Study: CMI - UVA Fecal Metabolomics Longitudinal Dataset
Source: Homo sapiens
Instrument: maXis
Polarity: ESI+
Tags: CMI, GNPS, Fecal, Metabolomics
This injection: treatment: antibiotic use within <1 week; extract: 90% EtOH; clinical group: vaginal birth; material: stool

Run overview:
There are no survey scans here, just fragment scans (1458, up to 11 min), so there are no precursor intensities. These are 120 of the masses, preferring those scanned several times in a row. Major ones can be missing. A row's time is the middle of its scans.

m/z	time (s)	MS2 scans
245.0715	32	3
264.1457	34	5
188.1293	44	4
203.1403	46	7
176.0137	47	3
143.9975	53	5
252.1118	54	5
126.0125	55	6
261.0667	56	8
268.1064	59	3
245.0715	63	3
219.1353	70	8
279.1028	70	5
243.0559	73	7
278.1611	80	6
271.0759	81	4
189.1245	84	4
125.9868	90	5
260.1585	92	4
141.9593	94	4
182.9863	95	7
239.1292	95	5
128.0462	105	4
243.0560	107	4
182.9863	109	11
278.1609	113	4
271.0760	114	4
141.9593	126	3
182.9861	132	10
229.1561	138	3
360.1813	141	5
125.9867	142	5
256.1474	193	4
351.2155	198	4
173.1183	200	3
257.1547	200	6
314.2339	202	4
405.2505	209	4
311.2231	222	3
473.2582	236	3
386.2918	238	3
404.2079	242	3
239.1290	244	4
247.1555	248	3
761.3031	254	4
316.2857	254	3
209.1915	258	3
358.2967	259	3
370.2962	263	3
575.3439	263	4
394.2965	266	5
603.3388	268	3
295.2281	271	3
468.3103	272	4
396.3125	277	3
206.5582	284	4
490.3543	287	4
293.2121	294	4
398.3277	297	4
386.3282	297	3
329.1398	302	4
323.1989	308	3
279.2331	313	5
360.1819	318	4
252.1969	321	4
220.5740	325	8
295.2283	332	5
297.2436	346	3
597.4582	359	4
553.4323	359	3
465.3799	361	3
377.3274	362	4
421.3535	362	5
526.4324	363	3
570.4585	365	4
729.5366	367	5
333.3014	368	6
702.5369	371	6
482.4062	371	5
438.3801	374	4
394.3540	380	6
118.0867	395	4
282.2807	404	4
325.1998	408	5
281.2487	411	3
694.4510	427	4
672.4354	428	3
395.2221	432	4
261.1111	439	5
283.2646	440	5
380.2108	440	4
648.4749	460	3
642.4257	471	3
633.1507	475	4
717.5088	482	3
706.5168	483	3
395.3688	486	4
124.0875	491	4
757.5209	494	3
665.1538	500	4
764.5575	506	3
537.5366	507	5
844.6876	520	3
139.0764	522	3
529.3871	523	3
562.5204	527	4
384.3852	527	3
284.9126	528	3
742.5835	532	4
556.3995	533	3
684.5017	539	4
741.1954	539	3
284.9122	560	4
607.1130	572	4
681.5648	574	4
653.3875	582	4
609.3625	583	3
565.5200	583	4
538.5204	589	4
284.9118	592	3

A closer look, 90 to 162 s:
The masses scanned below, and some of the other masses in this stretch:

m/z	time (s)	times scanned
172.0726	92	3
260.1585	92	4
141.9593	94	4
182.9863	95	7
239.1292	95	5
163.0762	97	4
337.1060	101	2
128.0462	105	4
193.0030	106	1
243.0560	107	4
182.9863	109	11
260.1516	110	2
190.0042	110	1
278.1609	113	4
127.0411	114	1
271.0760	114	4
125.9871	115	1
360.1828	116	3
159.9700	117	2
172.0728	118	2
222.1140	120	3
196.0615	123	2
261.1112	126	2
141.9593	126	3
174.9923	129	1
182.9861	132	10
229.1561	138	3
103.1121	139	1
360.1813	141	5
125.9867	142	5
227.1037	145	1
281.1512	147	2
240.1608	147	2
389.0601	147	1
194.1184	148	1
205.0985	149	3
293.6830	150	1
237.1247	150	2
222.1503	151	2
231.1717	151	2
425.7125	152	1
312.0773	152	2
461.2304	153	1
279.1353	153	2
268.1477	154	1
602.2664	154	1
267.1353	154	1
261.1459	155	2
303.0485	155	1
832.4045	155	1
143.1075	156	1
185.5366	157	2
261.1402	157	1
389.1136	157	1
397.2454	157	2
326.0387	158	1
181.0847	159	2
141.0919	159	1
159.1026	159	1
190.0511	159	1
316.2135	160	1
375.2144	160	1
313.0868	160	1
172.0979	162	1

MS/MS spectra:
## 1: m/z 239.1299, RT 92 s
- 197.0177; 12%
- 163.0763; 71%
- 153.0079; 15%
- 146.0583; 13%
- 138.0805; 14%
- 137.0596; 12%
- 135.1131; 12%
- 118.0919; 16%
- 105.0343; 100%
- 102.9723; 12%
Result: Likely formula C13H18O4 ([M+H]+, ion C13H19O4+). Likely class: Benzene and substituted derivatives. This scan alone may not settle the call.
Fragment ions:
  m/z 163.0763 C10H11O2+ (C3H8O2 lost)
  m/z 137.0596 C8H9O2+ (C5H10O2 lost)
  m/z 105.0343 C7H5O+ (C6H14O3 lost)
Ranked candidates for C13H18O4 [M+H]+:
  1-(2-hydroxypropoxy)propan-2-yl benzoate, CC(O)COCC(C)OC(=O)c1ccccc1 10%
  3-(3-hydroxypropoxy)propyl benzoate, O=C(OCCCOCCCO)c1ccccc1 8%
  2-(2-hydroxypropoxy)propyl benzoate, CC(O)COC(C)COC(=O)c1ccccc1 6%
  1-(1-hydroxypropan-2-yloxy)propan-2-yl benzoate, CC(CO)OCC(C)OC(=O)c1ccccc1 4%
  2-(1-hydroxypropan-2-yloxy)propyl benzoate, CC(CO)OC(C)COC(=O)c1ccccc1 3%
  other 69%

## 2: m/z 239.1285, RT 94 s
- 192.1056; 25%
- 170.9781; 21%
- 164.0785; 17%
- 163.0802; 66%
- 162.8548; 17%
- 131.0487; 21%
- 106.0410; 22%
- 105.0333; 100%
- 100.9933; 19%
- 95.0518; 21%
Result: Ion formula probably C13H19O4+. Much of the strong signal is not assigned to this ion.

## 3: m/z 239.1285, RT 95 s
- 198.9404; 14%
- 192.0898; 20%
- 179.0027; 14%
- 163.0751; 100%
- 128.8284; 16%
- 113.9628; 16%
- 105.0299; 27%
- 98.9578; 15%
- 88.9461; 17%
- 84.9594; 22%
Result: Ion formula probably C13H19O4+. This scan alone may not settle the call. Much of the strong signal is not assigned to this ion.

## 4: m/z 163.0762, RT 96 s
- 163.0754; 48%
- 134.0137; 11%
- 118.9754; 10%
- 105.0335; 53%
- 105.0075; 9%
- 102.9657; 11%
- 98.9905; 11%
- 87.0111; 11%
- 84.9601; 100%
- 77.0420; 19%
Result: Composition C10H11O2+; not identified further. Much of the strong signal is not assigned to this ion.

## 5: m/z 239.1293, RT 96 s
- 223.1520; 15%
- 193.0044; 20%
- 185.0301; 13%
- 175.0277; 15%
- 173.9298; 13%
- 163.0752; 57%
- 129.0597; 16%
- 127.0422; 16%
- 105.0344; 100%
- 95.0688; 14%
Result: Ion formula probably C13H19O4+. Likely class: Benzene and substituted derivatives.
Fragment ions:
  m/z 163.0752 C10H11O2+ (C3H8O2 lost)
  m/z 105.0344 C7H5O+ (C6H14O3 lost)

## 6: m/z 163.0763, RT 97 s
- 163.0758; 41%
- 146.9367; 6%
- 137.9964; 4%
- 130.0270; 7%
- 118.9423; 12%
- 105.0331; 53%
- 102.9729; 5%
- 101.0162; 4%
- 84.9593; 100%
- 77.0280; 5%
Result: Composition C10H11O2+; not identified further. Much of the strong signal is not assigned to this ion.

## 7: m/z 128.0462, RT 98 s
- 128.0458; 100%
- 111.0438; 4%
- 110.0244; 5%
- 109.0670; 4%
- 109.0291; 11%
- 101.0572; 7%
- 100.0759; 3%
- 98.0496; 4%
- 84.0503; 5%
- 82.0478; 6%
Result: No formula scored well. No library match.

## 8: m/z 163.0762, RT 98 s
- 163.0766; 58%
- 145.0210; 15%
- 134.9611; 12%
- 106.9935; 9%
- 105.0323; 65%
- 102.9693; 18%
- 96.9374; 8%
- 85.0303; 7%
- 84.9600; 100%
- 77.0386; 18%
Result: Ion formula probably C10H11O2+. This scan alone may not settle the call.

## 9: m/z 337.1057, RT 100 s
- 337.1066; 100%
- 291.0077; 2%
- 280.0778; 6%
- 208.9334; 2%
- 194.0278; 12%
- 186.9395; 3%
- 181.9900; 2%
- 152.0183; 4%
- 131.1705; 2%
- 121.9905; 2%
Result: No formula scored well. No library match.

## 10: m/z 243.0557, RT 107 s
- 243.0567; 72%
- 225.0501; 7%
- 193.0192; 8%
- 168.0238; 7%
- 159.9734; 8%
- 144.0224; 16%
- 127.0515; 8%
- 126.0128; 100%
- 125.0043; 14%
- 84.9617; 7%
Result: Ion formula probably C8H11N4O3S+.
Fragment ions:
  m/z 243.0567 C8H11N4O3S+ precursor
  m/z 193.0192 C7H5N4OS+
  m/z 168.0238 C6H6N3OS+ (C2H5NO2 lost)
  m/z 144.0224 C4H6N3OS+ (C4H5NO2 lost)
  m/z 127.0515 C5H7N2O2+ (C3H4N2OS lost)
  m/z 126.0128 C4H4N3S+ (C4H7NO3 lost)
  m/z 125.0043 C4H3N3S+•

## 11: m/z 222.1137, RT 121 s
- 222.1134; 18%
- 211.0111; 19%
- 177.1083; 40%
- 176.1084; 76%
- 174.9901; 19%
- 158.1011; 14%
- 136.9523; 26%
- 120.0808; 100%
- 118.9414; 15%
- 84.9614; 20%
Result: Likely formula C12H15NO3 ([M+H]+, ion C12H16NO3+). Much of the strong signal is not assigned to this ion.

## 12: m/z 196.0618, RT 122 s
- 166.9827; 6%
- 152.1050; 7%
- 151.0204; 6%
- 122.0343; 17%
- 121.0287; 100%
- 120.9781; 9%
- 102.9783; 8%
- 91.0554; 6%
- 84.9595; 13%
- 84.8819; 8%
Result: Ion formula probably C9H10NO4+.
Fragment ions:
  m/z 121.0287 C7H5O2+ (C2H5NO2 lost)
  m/z 91.0554 C7H7+ (C2H3NO4 lost)

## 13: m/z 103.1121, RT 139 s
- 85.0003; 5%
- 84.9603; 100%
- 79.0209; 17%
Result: Likely formula C6H14O ([M+H]+, ion C6H15O+). Much of the strong signal is not assigned to this ion.

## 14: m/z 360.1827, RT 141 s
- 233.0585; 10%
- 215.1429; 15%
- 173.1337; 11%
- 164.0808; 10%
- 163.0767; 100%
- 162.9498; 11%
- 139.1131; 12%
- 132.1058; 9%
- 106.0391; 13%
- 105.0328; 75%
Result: Composition C20H26NO5+; not identified further. Likely class: Benzene and substituted derivatives.
Fragment ions:
  m/z 215.1429 C15H19O+ (C5H7NO4 lost)
  m/z 173.1337 C13H17+ (C7H9NO5 lost)
  m/z 163.0767 C10H11O2+ (C10H15NO3 lost)
  m/z 139.1131 C9H15O+

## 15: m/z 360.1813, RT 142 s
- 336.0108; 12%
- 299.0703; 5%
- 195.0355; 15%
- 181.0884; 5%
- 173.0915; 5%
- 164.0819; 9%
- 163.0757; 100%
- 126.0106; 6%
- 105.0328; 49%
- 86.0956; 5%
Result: Composition C20H26NO5+; not identified further.
Fragment ions:
  m/z 163.0757 C10H11O2+ (C10H15NO3 lost)

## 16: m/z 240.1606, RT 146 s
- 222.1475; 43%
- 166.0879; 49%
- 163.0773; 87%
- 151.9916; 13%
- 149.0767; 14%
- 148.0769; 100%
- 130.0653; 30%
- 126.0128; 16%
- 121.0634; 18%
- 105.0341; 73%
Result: Likely formula C13H21NO3 ([M+H]+, ion C13H22NO3+). Much of the strong signal is not assigned to this ion.

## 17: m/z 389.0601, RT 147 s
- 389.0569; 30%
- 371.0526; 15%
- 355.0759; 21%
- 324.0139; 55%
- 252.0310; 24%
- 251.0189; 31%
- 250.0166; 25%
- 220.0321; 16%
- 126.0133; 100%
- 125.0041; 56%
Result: Formula candidates: C18H14FN2O5S+, score 0.36. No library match.

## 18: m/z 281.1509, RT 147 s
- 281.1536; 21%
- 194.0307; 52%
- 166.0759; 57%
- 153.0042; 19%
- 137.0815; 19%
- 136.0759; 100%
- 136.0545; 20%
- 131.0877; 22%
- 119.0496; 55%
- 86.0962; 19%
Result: Likely formula C14H20N2O4 ([M+H]+, ion C14H21N2O4+).

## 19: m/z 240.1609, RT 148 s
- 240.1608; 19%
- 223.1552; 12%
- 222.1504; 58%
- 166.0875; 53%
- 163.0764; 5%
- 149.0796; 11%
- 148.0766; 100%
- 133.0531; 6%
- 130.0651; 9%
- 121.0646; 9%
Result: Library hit: Salbutamol; C13H21NO3; [M+H]+; CC(C)(C)NCC(O)c1ccc(O)c(CO)c1. Regioisomers cannot be ruled out by MS2. Class: Benzenoids / Benzene and substituted derivatives.
Fragment ions:
  m/z 240.1608 C13H22NO3+ precursor
  m/z 222.1504 C13H20NO2+ (H2O lost)
  m/z 166.0875 C9H12NO2+ (C4H10O lost)
  m/z 130.0651 C9H8N+
  m/z 121.0646 C8H9O+ (C5H13NO2 lost)

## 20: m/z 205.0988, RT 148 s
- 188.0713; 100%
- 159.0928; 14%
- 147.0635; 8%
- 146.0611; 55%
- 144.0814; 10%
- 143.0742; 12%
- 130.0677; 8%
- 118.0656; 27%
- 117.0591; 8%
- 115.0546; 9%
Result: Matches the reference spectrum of Tryptophan. Formula C11H12N2O2, ion [M+H]+, structure NC(Cc1c[nH]c2ccccc12)C(=O)O. Belongs to Organoheterocyclic compounds > Indoles and derivatives.
Fragment ions:
  m/z 188.0713 C11H10NO2+ (NH3 lost)
  m/z 159.0928 C10H11N2+ tryptophan immonium
  m/z 146.0611 C9H8NO+ (C2H5NO lost)
  m/z 144.0814 C10H10N+ (CH3NO2 lost)
  m/z 143.0742 C10H9N+•
  m/z 118.0656 C8H8N+ from *c1c[nH]c2ccccc12
  m/z 115.0546 C9H7+ (C2H6N2O2 lost)

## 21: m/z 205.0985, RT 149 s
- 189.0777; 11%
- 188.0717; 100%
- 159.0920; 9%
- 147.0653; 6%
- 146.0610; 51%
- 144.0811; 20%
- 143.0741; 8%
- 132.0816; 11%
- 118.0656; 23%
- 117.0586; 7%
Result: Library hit: Tryptophan; C11H12N2O2; [M+H]+; NC(Cc1c[nH]c2ccccc12)C(=O)O. Ambiguous: O=C(O)CNCc1c[nH]c2ccccc12 fits too. Class: Organoheterocyclic compounds / Indoles and derivatives.
Fragment ions:
  m/z 188.0717 C11H10NO2+ (NH3 lost)
  m/z 159.0920 C10H11N2+ (CH2O2 lost)
  m/z 146.0610 C9H8NO+ (C2H5NO lost)
  m/z 144.0811 C10H10N+ (CH3NO2 lost)
  m/z 132.0816 C9H10N+ (C2H3NO2 lost)
  m/z 118.0656 C8H8N+ (C3H5NO2 lost)

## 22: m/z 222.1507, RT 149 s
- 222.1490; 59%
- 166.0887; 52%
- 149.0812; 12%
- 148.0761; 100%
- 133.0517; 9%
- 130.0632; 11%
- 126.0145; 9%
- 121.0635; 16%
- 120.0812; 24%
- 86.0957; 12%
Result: Elutes with scan 19, and the two masses fit one molecule, C13H21NO3, as [M+H]+ there and [M+H-H2O]+ here. So this ion is probably C13H20NO2+.
Fragment ions:
  m/z 222.1490 C13H20NO2+ precursor
  m/z 148.0761 C9H10NO+ (C4H10O lost)
  m/z 120.0812 C8H10N+ (C5H10O2 lost)

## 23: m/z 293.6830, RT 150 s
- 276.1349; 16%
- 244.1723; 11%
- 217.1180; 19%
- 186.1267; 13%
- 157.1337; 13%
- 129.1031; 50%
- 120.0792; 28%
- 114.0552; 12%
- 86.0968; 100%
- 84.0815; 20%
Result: By mass alone: 86.0968 C5H12N+, 84.0815 C5H10N+. Often a marker: 86.0968 (leucine or isoleucine immonium), 84.0815 (lysine or pipecolate immonium); isomers are possible. No formula scored well. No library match.

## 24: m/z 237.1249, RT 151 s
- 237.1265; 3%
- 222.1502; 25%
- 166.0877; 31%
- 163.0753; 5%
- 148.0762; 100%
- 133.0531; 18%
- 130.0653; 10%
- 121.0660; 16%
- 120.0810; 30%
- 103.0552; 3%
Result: Likely formula C12H16N2O3 ([M+H]+, ion C12H17N2O3+).
Fragment ions:
  m/z 237.1265 C12H17N2O3+ precursor
  m/z 166.0877 C9H12NO2+ (C3H5NO lost)
  m/z 163.0753 C10H11O2+ (C2H6N2O lost)
  m/z 148.0762 C9H10NO+ (C3H7NO2 lost)
  m/z 133.0531 C8H7NO+•
  m/z 130.0653 C9H8N+ (C3H9NO3 lost)
  m/z 121.0660 C8H9O+ (C4H8N2O2 lost)
  m/z 120.0810 C8H10N+ (C4H7NO3 lost)

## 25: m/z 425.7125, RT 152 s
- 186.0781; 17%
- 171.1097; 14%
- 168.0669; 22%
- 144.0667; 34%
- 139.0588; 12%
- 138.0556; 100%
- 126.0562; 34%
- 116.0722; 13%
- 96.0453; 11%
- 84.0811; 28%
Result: By mass alone: 168.0669 C8H10NO3+, 144.0667 C6H10NO3+, 126.0562 C6H8NO2+, 96.0453 C5H6NO+, 84.0811 C5H10N+. Often a marker: 84.0811 (lysine or pipecolate immonium); isomers are possible. No formula scored well. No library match.

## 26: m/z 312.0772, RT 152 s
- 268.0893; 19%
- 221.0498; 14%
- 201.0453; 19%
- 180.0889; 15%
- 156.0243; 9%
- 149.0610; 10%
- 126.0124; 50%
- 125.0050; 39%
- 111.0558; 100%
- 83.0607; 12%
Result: Formula candidates: C11H14N5O4S+, score 0.60. The first would be C11H13N5O4S as [M+H]+. If C11H14N5O4S+: assigned product ions: 221.0498 C9H9N4OS+, 201.0453 C6H9N4O2S+, 180.0889 C7H10N5O+, 126.0124 C4H4N3S+, 111.0558 C5H7N2O+, 83.0607 C4H7N2+. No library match.

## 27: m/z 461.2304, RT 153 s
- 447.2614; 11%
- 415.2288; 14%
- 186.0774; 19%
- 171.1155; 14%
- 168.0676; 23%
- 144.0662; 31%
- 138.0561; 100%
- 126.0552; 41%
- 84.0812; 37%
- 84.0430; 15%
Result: By mass alone: 144.0662 C6H10NO3+, 138.0561 C7H8NO2+, 84.0812 C5H10N+. Often a marker: 84.0812 (lysine or pipecolate immonium); isomers are possible. No formula scored well. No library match.

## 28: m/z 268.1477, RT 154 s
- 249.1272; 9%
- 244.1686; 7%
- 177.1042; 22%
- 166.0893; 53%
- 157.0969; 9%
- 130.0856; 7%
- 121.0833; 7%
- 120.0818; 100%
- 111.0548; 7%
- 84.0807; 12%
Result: By mass alone: 120.0818 C8H10N+, 84.0807 C5H10N+. Often a marker: 120.0818 (phenylalanine immonium); isomers are possible. No formula scored well. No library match.

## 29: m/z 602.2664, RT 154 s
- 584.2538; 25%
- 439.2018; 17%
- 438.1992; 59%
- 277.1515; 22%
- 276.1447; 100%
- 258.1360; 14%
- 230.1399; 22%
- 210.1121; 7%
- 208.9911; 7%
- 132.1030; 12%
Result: Likely formula C24H43NO16 ([M+H]+, ion C24H44NO16+).
Fragment ions:
  m/z 438.1992 C18H32NO11+ (C6H12O5 lost)
  m/z 276.1447 C12H22NO6+
  m/z 258.1360 C12H20NO5+
  m/z 230.1399 C11H20NO4+
  m/z 210.1121 C11H16NO3+
  m/z 132.1030 C6H14NO2+

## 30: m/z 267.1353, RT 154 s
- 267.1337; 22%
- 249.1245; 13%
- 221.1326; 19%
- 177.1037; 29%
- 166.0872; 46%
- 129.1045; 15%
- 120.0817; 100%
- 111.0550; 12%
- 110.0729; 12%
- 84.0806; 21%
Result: Tentatively H-Thr-Phe-OH, CC(O)C(N)C(=O)NC(Cc1ccccc1)C(=O)O or a related isomer (C13H18N2O4, [M+H]+). Likely class: Carboxylic acids and derivatives.
Fragment ions:
  m/z 267.1337 C13H19N2O4+ precursor
  m/z 249.1245 C13H17N2O3+ (H2O lost)
  m/z 177.1037 C10H13N2O+ (C3H6O3 lost)
  m/z 166.0872 C9H12NO2+ (C4H7NO2 lost)
  m/z 120.0817 C8H10N+ (C5H9NO4 lost)
  m/z 111.0550 C5H7N2O+ (C8H12O3 lost)
  m/z 84.0806 C5H10N+ (C8H9NO4 lost)
Ranked candidates for C13H18N2O4 [M+H]+:
  H-Thr-Phe-OH, CC(O)C(N)C(=O)NC(Cc1ccccc1)C(=O)O 22%
  other 78%

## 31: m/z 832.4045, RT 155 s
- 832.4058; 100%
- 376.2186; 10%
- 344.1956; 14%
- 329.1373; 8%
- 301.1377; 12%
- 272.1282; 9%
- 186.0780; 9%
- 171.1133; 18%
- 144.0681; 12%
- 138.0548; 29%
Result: No formula scored well. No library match.

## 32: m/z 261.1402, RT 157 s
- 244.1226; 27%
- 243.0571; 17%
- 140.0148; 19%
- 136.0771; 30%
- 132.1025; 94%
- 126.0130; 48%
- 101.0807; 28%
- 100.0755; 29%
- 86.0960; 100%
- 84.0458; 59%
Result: By mass alone: 86.0960 C5H12N+. Often a marker: 86.0960 (leucine or isoleucine immonium); isomers are possible. No formula scored well. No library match.

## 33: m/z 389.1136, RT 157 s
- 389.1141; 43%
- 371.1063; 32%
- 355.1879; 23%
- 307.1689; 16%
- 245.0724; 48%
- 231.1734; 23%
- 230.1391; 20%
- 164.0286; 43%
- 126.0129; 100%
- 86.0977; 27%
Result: By mass alone: 86.0977 C5H12N+. Often a marker: 86.0977 (leucine or isoleucine immonium); isomers are possible. Formula candidates: C14H21N4O7S+, score 0.11. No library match.

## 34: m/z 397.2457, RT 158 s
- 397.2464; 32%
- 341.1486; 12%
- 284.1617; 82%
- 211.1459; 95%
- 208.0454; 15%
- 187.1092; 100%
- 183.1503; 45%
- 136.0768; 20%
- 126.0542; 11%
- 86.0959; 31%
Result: Likely formula C19H32N4O5 ([M+H]+, ion C19H33N4O5+). Likely class: Polypeptides.
Fragment ions:
  m/z 397.2464 C19H33N4O5+ precursor
  m/z 284.1617 C13H22N3O4+ (C6H11NO lost)
  m/z 211.1459 C11H19N2O2+ (C8H14N2O3 lost)
  m/z 187.1092 C8H15N2O3+
  m/z 183.1503 C10H19N2O+
  m/z 136.0768 C8H10NO+
  m/z 126.0542 C4H6N4O+•
  m/z 86.0959 C5H12N+
Ranked candidates for C19H32N4O5 [M+H]+:
  CCC(C)C(N)C(=O)N1CCCC1C(=O)N1CCCC1C(=O)NC(C)C(=O)O (in silico) 9%
  CC(C)CC(N)C(=O)N1CCCC1C(=O)N1CCCC1C(=O)NC(C)C(=O)O (in silico) 8%
  other 83%

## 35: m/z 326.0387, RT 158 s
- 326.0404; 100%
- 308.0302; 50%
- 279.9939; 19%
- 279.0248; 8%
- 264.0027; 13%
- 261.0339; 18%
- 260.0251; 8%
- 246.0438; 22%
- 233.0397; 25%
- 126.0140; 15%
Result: Likely Urothion, CSc1c(C(O)CO)sc2nc3nc(N)[nH]c(=O)c3nc12 (C11H11N5O3S2, [M+H]+).
Fragment ions:
  m/z 326.0404 C11H12N5O3S2+ precursor
  m/z 308.0302 C11H10N5O2S2+ (H2O lost)
  m/z 279.0248 C10H9N5OS2+•
  m/z 264.0027 C9H6N5OS2+ from *c1sc2nc3nc(N)[nH]c(=O)c3nc2c1SC
  m/z 261.0339 C10H7N5O2S+•
  m/z 260.0251 C10H6N5O2S+
  m/z 126.0140 C6H6OS+•
Ranked candidates for C11H11N5O3S2 [M+H]+:
  Urothion, CSc1c(C(O)CO)sc2nc3nc(N)[nH]c(=O)c3nc12 72%
  other 28%

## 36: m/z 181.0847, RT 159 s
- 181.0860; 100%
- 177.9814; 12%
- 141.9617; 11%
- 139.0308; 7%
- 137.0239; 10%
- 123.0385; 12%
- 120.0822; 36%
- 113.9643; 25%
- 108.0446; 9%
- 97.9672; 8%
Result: No formula scored well. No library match.

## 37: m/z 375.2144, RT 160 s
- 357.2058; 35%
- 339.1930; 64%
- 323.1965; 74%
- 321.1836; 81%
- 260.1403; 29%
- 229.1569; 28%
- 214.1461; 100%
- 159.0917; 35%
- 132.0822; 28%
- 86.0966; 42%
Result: Likely formula C17H30N2O7 ([M+H]+, ion C17H31N2O7+).
Fragment ions:
  m/z 339.1930 C17H27N2O5+ (2 H2O lost)
  m/z 321.1836 C17H25N2O4+ (3 H2O lost)
  m/z 260.1403 C16H20O3+•
  m/z 229.1569 C11H21N2O3+ (C6H10O4 lost)
  m/z 214.1461 C14H18N2+•
  m/z 159.0917 C10H11N2+
  m/z 132.0822 C9H10N+
  m/z 86.0966 C5H12N+

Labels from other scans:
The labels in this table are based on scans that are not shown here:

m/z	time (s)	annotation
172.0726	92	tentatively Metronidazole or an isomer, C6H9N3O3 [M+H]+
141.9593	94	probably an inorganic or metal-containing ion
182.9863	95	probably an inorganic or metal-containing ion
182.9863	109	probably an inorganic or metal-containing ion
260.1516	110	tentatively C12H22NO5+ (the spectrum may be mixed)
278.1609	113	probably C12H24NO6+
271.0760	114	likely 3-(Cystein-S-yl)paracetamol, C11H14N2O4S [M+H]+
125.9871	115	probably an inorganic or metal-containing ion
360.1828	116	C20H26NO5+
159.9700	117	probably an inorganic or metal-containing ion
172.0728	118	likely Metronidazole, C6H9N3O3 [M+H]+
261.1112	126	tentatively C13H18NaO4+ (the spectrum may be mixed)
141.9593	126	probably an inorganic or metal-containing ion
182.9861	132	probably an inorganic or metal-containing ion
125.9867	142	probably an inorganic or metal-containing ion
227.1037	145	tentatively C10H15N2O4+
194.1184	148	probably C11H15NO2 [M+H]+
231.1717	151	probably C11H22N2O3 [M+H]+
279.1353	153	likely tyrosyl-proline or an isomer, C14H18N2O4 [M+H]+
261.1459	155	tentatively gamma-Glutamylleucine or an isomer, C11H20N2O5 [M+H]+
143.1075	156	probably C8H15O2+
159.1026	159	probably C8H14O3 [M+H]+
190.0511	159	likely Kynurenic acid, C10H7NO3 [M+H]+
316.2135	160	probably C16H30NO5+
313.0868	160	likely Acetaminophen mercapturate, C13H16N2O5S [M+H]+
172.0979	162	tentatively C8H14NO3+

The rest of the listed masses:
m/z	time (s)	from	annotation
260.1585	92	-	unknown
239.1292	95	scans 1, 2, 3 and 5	probably C13H18O4 [M+H]+
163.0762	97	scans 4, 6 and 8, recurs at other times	probably C10H11O2+ (the spectrum may be mixed) (perhaps background, or a peak's tail)
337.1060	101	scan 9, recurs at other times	unknown (perhaps background, or a peak's tail)
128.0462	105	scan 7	unknown
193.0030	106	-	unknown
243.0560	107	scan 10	tentatively C8H11N4O3S+
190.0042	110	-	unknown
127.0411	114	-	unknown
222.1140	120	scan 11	probably C12H15NO3 [M+H]+ (the spectrum may be mixed)
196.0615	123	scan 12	tentatively C9H10NO4+
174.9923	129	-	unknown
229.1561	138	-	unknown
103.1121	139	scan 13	probably C6H14O [M+H]+ (the spectrum may be mixed)
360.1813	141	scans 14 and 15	C20H26NO5+
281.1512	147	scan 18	probably C14H20N2O4 [M+H]+
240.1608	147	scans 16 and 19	putatively Salbutamol, C13H21NO3 [M+H]+
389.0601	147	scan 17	unknown
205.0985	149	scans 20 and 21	putatively Tryptophan, C11H12N2O2 [M+H]+
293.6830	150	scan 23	unknown
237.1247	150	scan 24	probably C12H16N2O3 [M+H]+
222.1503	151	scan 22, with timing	probably [M+H-H2O]+ of the molecule that gives 240.1608 (putatively Salbutamol)
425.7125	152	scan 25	unknown
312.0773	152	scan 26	unknown
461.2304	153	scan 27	unknown
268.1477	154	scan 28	unknown
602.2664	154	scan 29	probably C24H43NO16 [M+H]+
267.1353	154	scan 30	tentatively H-Thr-Phe-OH or an isomer, C13H18N2O4 [M+H]+
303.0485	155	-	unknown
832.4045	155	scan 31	unknown
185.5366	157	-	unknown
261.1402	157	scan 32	unknown
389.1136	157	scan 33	unknown
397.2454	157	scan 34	probably C19H32N4O5 [M+H]+
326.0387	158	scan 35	likely Urothion, C11H11N5O3S2 [M+H]+
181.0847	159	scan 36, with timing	probably [M+Na]+ of the molecule that gives 159.1026 (C8H14O3)
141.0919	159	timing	probably [M+H-H2O]+ of the molecule that gives 159.1026 (C8H14O3)
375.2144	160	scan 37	probably C17H30N2O7 [M+H]+

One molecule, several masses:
- At 147 s, 2 masses probably come from one molecule, putatively Salbutamol (C13H21NO3): 240.1608 [M+H]+ and 222.1503 [M+H-H2O]+.
- At 159 s, 3 masses probably come from one molecule, C8H14O3: 159.1026 [M+H]+, 181.0847 [M+Na]+ and 141.0919 [M+H-H2O]+.